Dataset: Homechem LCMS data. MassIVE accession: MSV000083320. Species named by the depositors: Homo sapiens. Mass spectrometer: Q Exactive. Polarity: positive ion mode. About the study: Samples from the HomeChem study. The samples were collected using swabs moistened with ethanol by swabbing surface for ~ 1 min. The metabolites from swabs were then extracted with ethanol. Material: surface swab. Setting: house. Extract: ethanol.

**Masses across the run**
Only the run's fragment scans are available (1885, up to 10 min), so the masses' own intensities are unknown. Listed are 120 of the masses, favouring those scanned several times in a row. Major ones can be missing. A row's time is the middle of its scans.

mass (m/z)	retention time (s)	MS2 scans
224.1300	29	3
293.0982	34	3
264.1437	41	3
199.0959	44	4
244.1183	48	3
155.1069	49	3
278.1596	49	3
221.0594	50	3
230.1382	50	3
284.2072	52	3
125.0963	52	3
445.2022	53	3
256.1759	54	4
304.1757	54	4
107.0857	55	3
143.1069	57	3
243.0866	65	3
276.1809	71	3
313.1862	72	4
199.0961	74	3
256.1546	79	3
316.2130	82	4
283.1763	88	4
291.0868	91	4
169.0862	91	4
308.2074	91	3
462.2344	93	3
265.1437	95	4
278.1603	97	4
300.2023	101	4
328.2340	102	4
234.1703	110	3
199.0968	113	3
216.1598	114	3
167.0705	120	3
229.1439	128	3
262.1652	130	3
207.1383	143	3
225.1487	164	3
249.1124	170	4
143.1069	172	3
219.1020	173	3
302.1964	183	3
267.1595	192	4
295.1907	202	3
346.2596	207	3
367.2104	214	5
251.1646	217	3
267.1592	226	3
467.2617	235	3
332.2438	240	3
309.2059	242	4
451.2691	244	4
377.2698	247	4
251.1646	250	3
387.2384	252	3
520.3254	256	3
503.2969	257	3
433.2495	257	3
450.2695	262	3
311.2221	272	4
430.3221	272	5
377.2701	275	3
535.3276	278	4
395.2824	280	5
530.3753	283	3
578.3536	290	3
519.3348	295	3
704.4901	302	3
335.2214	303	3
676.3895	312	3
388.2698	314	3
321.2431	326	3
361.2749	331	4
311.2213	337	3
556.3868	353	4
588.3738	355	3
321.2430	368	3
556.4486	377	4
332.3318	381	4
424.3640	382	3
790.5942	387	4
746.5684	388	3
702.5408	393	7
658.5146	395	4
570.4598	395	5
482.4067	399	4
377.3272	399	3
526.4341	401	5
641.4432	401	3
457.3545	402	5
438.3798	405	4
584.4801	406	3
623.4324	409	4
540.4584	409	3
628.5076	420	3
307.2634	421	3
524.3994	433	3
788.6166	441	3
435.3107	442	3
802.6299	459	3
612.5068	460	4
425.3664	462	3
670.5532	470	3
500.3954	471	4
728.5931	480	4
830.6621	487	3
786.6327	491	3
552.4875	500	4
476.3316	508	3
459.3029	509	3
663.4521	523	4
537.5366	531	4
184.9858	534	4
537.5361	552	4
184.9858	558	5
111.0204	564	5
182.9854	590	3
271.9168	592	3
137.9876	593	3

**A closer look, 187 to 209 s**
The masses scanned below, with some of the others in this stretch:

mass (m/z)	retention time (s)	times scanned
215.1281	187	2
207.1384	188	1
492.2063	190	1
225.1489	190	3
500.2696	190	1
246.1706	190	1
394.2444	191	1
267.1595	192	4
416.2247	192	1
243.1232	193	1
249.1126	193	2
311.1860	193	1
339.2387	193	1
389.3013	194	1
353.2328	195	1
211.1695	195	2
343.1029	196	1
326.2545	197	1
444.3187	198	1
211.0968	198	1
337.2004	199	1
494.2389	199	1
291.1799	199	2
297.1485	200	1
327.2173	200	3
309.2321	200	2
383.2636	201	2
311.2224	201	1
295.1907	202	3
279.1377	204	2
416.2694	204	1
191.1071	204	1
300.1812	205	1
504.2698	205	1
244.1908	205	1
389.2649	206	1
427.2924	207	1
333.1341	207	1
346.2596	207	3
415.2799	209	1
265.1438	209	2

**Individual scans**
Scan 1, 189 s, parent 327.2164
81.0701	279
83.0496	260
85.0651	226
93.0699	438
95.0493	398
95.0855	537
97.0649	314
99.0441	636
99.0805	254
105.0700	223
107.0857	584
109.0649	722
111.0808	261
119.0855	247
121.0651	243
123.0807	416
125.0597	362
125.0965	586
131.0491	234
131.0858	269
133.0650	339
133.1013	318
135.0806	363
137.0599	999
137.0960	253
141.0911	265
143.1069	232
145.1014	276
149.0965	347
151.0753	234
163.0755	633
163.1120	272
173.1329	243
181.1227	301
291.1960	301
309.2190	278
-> Ion C18H31O5+, likely [M+H]+ of C18H30O5; structure open. Confidence 0.87.
Peaks: 81.0701: C6H9+; 83.0496: C5H7O+; 85.0651: C5H9O+; 93.0699: C7H9+; 95.0493: C6H7O+; 95.0855: C7H11+; 97.0649: C6H9O+; 99.0441: C5H7O2+; 99.0805: C6H11O+; 105.0700: C8H9+; 107.0857: C8H11+; 109.0649: C7H9O+; 111.0808: C7H11O+; 119.0855: C9H11+; 121.0651: C8H9O+; 123.0807: C8H11O+; 125.0597: C7H9O2+; 125.0965: C8H13O+; 131.0491: C9H7O+; 131.0858: C10H11+; 133.0650: C9H9O+; 133.1013: C10H13+; 135.0806: C9H11O+; 137.0599: C8H9O2+; 137.0960: C9H13O+; 141.0911: C8H13O2+; 143.1069: C8H15O2+; 145.1014: C11H13+; 149.0965: C10H13O+; 151.0753: C9H11O2+; 163.0755: C10H11O2+; 163.1120: C11H15O+; 173.1329: C13H17+; 181.1227: C11H17O2+; 291.1960: C18H27O3+

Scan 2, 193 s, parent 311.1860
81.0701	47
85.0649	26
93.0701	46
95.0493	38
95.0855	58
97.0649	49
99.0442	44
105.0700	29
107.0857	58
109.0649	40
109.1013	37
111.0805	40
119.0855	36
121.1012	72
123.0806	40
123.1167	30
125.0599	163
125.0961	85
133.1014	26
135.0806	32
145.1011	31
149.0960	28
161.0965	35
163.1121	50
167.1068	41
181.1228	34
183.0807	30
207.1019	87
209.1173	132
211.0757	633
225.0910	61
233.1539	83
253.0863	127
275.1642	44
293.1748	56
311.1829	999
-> Reads as calcium adduct ion (CaC11H31N2O5+). Confidence 0.59.

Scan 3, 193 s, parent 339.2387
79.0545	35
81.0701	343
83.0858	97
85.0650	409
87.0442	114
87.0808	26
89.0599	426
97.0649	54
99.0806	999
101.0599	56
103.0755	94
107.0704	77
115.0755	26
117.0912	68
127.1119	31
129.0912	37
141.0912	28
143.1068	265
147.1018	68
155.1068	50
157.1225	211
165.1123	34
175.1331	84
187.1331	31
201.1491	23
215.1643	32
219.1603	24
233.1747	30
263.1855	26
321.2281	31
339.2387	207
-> Ion C16H35O7+, likely [M+H]+ of C16H34O7; structure open. This scan alone may not settle the call. Confidence 0.83.
Peaks: 81.0701: C6H9+; 83.0858: C6H11+; 85.0650: C5H9O+; 87.0442: C4H7O2+; 89.0599: C4H9O2+; 97.0649: C6H9O+; 99.0806: C6H11O+; 101.0599: C5H9O2+; 103.0755: C5H11O2+; 107.0704: C4H11O3+; 117.0912: C6H13O2+; 143.1068: C8H15O2+; 147.1018: C7H15O3+; 155.1068: C9H15O2+; 157.1225: C9H17O2+; 175.1331: C9H19O3+; 339.2387: C16H35O7+ precursor

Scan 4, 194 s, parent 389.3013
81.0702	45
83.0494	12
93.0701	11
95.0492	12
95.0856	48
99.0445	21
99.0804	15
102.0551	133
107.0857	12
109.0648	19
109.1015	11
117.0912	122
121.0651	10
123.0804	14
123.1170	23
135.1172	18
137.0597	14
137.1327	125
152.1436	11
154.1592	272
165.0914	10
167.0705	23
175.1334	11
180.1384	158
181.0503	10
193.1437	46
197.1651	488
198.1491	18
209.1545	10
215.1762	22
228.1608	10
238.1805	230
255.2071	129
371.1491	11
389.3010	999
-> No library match. Formula candidates: C20H41N2O5+, score 0.56. If right, neutral C20H40N2O5, [M+H]+. Assuming C20H41N2O5+: fragment formulas: 255.2071 C14H27N2O2+, 215.1762 C11H23N2O2+, 197.1651 C11H21N2O+, 193.1437 C9H21O4+, 180.1384 C11H18NO+, 167.0705 C9H11O3+, 154.1592 C10H20N+, 137.1327 C10H17+, 123.1170 C9H15+, 117.0912 C6H13O2+, 102.0551 C4H8NO2+, 99.0445 C5H7O2+, 95.0856 C7H11+, 81.0702 C6H9+.

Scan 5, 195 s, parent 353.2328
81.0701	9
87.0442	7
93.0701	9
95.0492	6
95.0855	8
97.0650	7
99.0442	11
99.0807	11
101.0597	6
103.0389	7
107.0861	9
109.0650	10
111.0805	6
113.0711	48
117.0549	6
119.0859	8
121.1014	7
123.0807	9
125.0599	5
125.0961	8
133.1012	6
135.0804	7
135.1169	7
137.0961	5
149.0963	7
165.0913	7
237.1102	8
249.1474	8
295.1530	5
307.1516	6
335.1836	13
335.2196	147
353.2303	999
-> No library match. No formula scored well. By mass alone: 125.0961 C8H13O+, 123.0807 C8H11O+, 119.0859 C9H11+, 113.0711 C5H9N2O+, 109.0650 C7H9O+, 107.0861 C8H11+, 99.0807 C6H11O+, 99.0442 C5H7O2+, 95.0855 C7H11+, 93.0701 C7H9+, 81.0701 C6H9+.

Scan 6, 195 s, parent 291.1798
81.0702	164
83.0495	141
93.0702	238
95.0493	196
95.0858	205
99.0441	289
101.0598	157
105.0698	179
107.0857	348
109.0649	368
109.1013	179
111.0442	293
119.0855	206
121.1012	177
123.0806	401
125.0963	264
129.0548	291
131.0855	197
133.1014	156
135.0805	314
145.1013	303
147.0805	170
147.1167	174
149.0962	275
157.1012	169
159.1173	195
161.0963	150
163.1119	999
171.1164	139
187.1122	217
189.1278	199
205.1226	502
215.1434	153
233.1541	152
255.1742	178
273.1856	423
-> Ion C14H27O6+, likely [M+H]+ of C14H26O6; structure open. This scan alone may not settle the call. Confidence 0.88.
Peaks: 81.0702: C6H9+; 83.0495: C5H7O+; 93.0702: C7H9+; 95.0493: C6H7O+; 95.0858: C7H11+; 99.0441: C5H7O2+; 101.0598: C5H9O2+; 105.0698: C8H9+; 107.0857: C8H11+; 109.0649: C7H9O+; 109.1013: C8H13+; 111.0442: C6H7O2+; 119.0855: C9H11+; 121.1012: C9H13+; 123.0806: C8H11O+; 125.0963: C8H13O+; 129.0548: C6H9O3+; 131.0855: C10H11+; 133.1014: C10H13+; 135.0805: C9H11O+; 145.1013: C11H13+; 147.0805: C10H11O+; 147.1167: C11H15+; 149.0962: C10H13O+; 157.1012: C12H13+; 159.1173: C12H15+; 161.0963: C11H13O+; 163.1119: C11H15O+; 171.1164: C13H15+; 187.1122: C13H15O+; 189.1278: C13H17O+; 205.1226: C13H17O2+

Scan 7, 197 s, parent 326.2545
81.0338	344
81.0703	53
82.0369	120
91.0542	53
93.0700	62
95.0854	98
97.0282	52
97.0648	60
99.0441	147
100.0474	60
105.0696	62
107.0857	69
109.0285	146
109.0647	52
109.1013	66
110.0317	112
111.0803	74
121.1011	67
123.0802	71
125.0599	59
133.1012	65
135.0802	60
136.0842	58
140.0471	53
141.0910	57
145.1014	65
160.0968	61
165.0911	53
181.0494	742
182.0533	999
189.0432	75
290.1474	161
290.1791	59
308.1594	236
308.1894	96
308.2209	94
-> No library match. No formula scored well. By mass alone: 125.0599 C7H9O2+, 121.1011 C9H13+, 111.0803 C7H11O+, 109.1013 C8H13+, 109.0647 C7H9O+, 109.0285 C6H5O2+, 107.0857 C8H11+, 105.0696 C8H9+, 99.0441 C5H7O2+, 97.0648 C6H9O+, 97.0282 C5H5O2+, 95.0854 C7H11+, 93.0700 C7H9+, 91.0542 C7H7+, 81.0703 C6H9+, 81.0338 C5H5O+.

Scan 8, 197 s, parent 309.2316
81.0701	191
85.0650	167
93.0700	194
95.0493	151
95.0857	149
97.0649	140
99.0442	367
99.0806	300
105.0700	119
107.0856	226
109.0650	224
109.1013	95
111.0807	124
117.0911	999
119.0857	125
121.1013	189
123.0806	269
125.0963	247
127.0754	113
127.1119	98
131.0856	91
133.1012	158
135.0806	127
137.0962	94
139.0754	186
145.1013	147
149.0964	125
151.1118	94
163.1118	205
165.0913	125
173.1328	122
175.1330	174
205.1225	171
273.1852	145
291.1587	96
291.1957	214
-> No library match. No formula scored well. By mass alone: 173.1328 C13H17+, 145.1013 C11H13+, 133.1012 C10H13+, 131.0856 C10H11+, 121.1013 C9H13+, 119.0857 C9H11+, 117.0911 C6H13O2+, 109.1013 C8H13+, 109.0650 C7H9O+, 107.0856 C8H11+, 105.0700 C8H9+, 99.0806 C6H11O+, 99.0442 C5H7O2+, 97.0649 C6H9O+, 95.0857 C7H11+, 95.0493 C6H7O+, 93.0700 C7H9+, 85.0650 C5H9O+, 81.0701 C6H9+.

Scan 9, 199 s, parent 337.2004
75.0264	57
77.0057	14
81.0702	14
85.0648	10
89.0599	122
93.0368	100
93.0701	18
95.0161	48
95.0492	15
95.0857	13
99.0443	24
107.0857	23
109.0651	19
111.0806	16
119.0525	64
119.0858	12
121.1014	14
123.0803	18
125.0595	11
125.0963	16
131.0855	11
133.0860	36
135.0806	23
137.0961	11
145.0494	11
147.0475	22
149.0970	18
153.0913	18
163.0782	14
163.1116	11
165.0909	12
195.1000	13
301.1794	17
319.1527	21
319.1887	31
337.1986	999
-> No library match. No formula scored well. Precursor loses H2O to 319.1887, 2 H2O to 301.1794. By mass alone: 137.0961 C9H13O+, 135.0806 C9H11O+, 133.0860 C6H13O3+, 131.0855 C10H11+, 125.0963 C8H13O+, 125.0595 C7H9O2+, 123.0803 C8H11O+, 121.1014 C9H13+, 119.0858 C9H11+, 111.0806 C7H11O+, 109.0651 C7H9O+, 107.0857 C8H11+, 99.0443 C5H7O2+, 95.0857 C7H11+, 95.0492 C6H7O+, 93.0701 C7H9+, 89.0599 C4H9O2+, 85.0648 C5H9O+, 81.0702 C6H9+.

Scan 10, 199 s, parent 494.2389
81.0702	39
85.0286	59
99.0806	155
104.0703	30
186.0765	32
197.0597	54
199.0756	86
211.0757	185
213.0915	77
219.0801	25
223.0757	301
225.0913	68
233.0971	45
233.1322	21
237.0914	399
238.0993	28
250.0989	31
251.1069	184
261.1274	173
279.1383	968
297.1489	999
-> Tentatively OCC1OC(OC2CCc3ccc(O)c(c3)-c3cc(ccc3O)CCC(O)C2)C(O)C(O)C1O or a related isomer (C25H32O9, [M+NH4]+). Confidence 0.51.
Possible structures for C25H32O9 [M+NH4]+ (probability): OCC1OC(OC2CCc3ccc(O)c(c3)-c3cc(ccc3O)CCC(O)C2)C(O)C(O)C1O: 26%; not listed: 74%
Peaks: 85.0286: C4H5O2+; 99.0806: C6H11O+; 197.0597: C13H9O2+; 199.0756: C13H11O2+; 211.0757: C14H11O2+; 213.0915: C14H13O2+; 223.0757: C15H11O2+; 225.0913: C15H13O2+; 233.0971: C17H13O+; 237.0914: C16H13O2+; 251.1069: C17H15O2+; 261.1274: C19H17O+; 297.1489: C19H21O3+

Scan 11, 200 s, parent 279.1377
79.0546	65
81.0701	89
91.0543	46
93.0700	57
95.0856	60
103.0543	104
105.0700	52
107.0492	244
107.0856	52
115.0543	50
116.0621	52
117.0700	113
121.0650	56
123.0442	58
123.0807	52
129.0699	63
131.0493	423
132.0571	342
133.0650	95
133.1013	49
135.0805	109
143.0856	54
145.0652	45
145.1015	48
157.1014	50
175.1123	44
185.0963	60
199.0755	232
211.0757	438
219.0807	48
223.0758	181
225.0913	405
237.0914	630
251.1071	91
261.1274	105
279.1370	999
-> Ion C19H19O2+, likely [M+H]+ of C19H18O2; structure open. Confidence 0.81.
Possible structures (probability): Oc1ccc2cc1Oc1ccc(cc1)CCC=CC=CC2 as [M+H]+: 26%; Oc1ccc2cc1Oc1ccc(cc1)CCC=CC(O)CC2 as [M+H-H2O]+: 4%; not listed: 70%
Peaks: 79.0546: C6H7+; 81.0701: C6H9+; 91.0543: C7H7+; 93.0700: C7H9+; 95.0856: C7H11+; 103.0543: C8H7+; 105.0700: C8H9+; 107.0492: C7H7O+; 107.0856: C8H11+; 115.0543: C9H7+; 117.0700: C9H9+; 121.0650: C8H9O+; 123.0442: C7H7O2+; 123.0807: C8H11O+; 129.0699: C10H9+; 131.0493: C9H7O+; 132.0571: C9H8O+•; 133.0650: C9H9O+; 133.1013: C10H13+; 135.0805: C9H11O+; 143.0856: C11H11+; 145.0652: C10H9O+; 145.1015: C11H13+; 157.1014: C12H13+; 175.1123: C12H15O+; 185.0963: C13H13O+; 199.0755: C13H11O2+; 211.0757: C14H11O2+; 219.0807: C16H11O+; 223.0758: C15H11O2+; 225.0913: C15H13O2+; 237.0914: C16H13O2+; 251.1071: C17H15O2+; 261.1274: C19H17O+; 279.1370: C19H19O2+ precursor

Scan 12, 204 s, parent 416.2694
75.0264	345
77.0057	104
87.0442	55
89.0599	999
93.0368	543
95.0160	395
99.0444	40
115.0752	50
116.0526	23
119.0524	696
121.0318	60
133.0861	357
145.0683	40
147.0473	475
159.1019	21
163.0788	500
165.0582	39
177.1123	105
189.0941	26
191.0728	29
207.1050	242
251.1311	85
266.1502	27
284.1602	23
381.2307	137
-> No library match. No formula scored well. By mass alone: 133.0861 C6H13O3+, 89.0599 C4H9O2+, 87.0442 C4H7O2+.

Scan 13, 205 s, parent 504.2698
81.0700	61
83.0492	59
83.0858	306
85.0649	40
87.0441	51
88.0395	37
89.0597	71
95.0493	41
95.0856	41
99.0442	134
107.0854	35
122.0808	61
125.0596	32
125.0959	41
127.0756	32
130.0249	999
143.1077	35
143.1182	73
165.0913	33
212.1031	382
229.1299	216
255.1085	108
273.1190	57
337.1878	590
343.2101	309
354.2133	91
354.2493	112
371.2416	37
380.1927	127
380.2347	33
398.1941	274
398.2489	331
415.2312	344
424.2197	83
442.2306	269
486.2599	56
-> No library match. No formula scored well. By mass alone: 143.1182 C7H15N2O+, 122.0808 C4H12NO3+, 99.0442 C5H7O2+, 89.0597 C4H9O2+, 87.0441 C4H7O2+, 83.0858 C6H11+, 83.0492 C5H7O+, 81.0700 C6H9+.

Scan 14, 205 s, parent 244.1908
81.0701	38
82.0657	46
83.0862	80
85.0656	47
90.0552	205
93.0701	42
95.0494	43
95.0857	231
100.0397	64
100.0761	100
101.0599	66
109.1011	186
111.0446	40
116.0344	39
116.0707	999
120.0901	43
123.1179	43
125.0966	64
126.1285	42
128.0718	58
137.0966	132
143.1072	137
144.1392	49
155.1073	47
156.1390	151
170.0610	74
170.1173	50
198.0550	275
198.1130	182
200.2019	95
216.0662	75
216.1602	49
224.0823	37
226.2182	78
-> Ion C13H26NO3+, likely [M+H]+ of C13H25NO3; structure open. Confidence 0.73.
Possible structures for C13H25NO3 [M+H]+ (probability): Val-C8:0, CCCCCCCC(=O)NC(C(=O)O)C(C)C: 6%; Ala-C10:0, CCCCCCCCCC(=O)NC(C)C(=O)O: 4%; not listed: 90%
Peaks: 82.0657: C5H8N+; 83.0862: C6H11+; 85.0656: C5H9O+; 90.0552: C3H8NO2+; 93.0701: C7H9+; 95.0494: C6H7O+; 95.0857: C7H11+; 100.0397: C4H6NO2+; 100.0761: C5H10NO+; 101.0599: C5H9O2+; 109.1011: C8H13+; 111.0446: C6H7O2+; 116.0707: C5H10NO2+; 123.1179: C9H15+; 125.0966: C8H13O+; 126.1285: C8H16N+; 128.0718: C6H10NO2+; 143.1072: C8H15O2+; 144.1392: C8H18NO+; 155.1073: C9H15O2+; 156.1390: C9H18NO+; 170.1173: C9H16NO2+; 200.2019: C12H26NO+; 216.1602: C11H22NO3+

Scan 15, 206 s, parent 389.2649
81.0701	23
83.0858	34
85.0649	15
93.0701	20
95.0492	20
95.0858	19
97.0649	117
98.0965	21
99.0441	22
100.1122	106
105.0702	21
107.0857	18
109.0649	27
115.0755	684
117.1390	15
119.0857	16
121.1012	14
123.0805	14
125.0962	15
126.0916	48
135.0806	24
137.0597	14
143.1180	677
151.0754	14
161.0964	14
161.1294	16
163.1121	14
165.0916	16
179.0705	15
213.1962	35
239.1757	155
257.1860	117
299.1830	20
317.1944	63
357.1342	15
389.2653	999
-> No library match. Formula candidates: C19H37N2O6+, score 0.66. If right, neutral C19H36N2O6, [M+H]+. Assuming C19H37N2O6+: assigned ions: 257.1860 C13H25N2O3+, 239.1757 C13H23N2O2+, 213.1962 C12H25N2O+, 143.1180 C7H15N2O+, 126.0916 C7H12NO+, 115.0755 C6H11O2+, 100.1122 C6H14N+, 97.0649 C6H9O+, 83.0858 C6H11+.

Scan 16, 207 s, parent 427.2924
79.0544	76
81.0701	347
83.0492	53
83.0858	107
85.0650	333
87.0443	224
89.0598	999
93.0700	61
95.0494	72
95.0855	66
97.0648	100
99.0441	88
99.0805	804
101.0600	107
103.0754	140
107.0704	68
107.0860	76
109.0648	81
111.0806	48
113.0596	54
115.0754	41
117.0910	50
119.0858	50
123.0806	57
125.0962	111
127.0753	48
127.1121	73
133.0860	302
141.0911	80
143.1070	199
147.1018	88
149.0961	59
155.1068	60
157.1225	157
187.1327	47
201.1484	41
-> Ion C20H43O9+, likely [M+H]+ of C20H42O9; structure open. This scan alone may not settle the call. Confidence 0.74.
Peaks: 79.0544: C6H7+; 81.0701: C6H9+; 83.0492: C5H7O+; 83.0858: C6H11+; 85.0650: C5H9O+; 87.0443: C4H7O2+; 89.0598: C4H9O2+; 93.0700: C7H9+; 95.0494: C6H7O+; 95.0855: C7H11+; 97.0648: C6H9O+; 99.0441: C5H7O2+; 99.0805: C6H11O+; 101.0600: C5H9O2+; 103.0754: C5H11O2+; 107.0704: C4H11O3+; 107.0860: C8H11+; 109.0648: C7H9O+; 111.0806: C7H11O+; 113.0596: C6H9O2+; 115.0754: C6H11O2+; 117.0910: C6H13O2+; 119.0858: C9H11+; 123.0806: C8H11O+; 125.0962: C8H13O+; 127.0753: C7H11O2+; 127.1121: C8H15O+; 133.0860: C6H13O3+; 141.0911: C8H13O2+; 143.1070: C8H15O2+; 147.1018: C7H15O3+; 149.0961: C10H13O+; 155.1068: C9H15O2+; 157.1225: C9H17O2+; 187.1327: C10H19O3+; 201.1484: C11H21O3+

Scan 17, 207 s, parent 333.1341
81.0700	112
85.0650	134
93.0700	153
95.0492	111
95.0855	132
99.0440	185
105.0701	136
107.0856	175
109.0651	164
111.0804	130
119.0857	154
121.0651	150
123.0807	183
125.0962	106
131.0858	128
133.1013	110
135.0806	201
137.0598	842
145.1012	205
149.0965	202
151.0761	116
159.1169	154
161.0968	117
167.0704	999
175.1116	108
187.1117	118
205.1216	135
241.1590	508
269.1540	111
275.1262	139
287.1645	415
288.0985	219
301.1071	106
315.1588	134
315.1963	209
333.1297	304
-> Best ion formula, uncertain: C18H21O6+. Confidence 0.63.
Peaks: 81.0700: C6H9+; 85.0650: C5H9O+; 93.0700: C7H9+; 95.0492: C6H7O+; 95.0855: C7H11+; 99.0440: C5H7O2+; 105.0701: C8H9+; 107.0856: C8H11+; 109.0651: C7H9O+; 111.0804: C7H11O+; 119.0857: C9H11+; 121.0651: C8H9O+; 123.0807: C8H11O+; 125.0962: C8H13O+; 131.0858: C10H11+; 133.1013: C10H13+; 135.0806: C9H11O+; 137.0598: C8H9O2+; 145.1012: C11H13+; 149.0965: C10H13O+; 151.0761: C9H11O2+; 159.1169: C12H15+; 161.0968: C11H13O+; 167.0704: C9H11O3+; 175.1116: C12H15O+; 187.1117: C13H15O+; 205.1216: C13H17O2+; 288.0985: C16H16O5+•; 301.1071: C17H17O5+; 333.1297: C18H21O6+ precursor

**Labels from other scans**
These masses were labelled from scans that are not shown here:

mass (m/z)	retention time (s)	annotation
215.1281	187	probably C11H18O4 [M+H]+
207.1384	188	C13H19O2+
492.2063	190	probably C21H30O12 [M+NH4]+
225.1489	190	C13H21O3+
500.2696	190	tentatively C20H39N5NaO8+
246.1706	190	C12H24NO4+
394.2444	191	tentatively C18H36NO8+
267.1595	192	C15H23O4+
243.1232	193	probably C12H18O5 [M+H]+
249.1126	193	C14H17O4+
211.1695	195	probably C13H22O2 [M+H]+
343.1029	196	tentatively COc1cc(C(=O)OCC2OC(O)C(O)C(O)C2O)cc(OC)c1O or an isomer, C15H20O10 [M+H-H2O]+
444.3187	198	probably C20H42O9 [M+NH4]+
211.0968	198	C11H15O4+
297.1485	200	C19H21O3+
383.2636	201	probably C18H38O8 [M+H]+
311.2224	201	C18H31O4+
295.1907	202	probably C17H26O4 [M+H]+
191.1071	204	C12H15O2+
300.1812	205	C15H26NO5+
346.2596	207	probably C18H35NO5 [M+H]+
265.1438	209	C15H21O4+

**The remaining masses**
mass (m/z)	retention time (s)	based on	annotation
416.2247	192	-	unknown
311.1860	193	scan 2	probably a calcium adduct ion
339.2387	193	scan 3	probably C16H34O7 [M+H]+
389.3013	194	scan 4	unknown
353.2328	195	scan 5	unknown
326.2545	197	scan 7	unknown
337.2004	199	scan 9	unknown
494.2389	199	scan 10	tentatively OCC1OC(OC2CCc3ccc(O)c(c3)-c3cc(ccc3O)CCC(O)C2)C(O)C(O)C1O or an isomer, C25H32O9 [M+NH4]+
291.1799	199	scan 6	probably C14H26O6 [M+H]+
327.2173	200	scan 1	probably C18H30O5 [M+H]+
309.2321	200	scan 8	unknown
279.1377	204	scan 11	probably C19H18O2 [M+H]+
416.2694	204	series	likely an ethoxylated polymer, one of a series with steps of C2H4O
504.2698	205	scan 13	unknown
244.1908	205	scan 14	probably C13H25NO3 [M+H]+
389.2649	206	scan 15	unknown
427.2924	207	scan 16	probably C20H42O9 [M+H]+
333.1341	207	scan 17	tentatively C18H21O6+
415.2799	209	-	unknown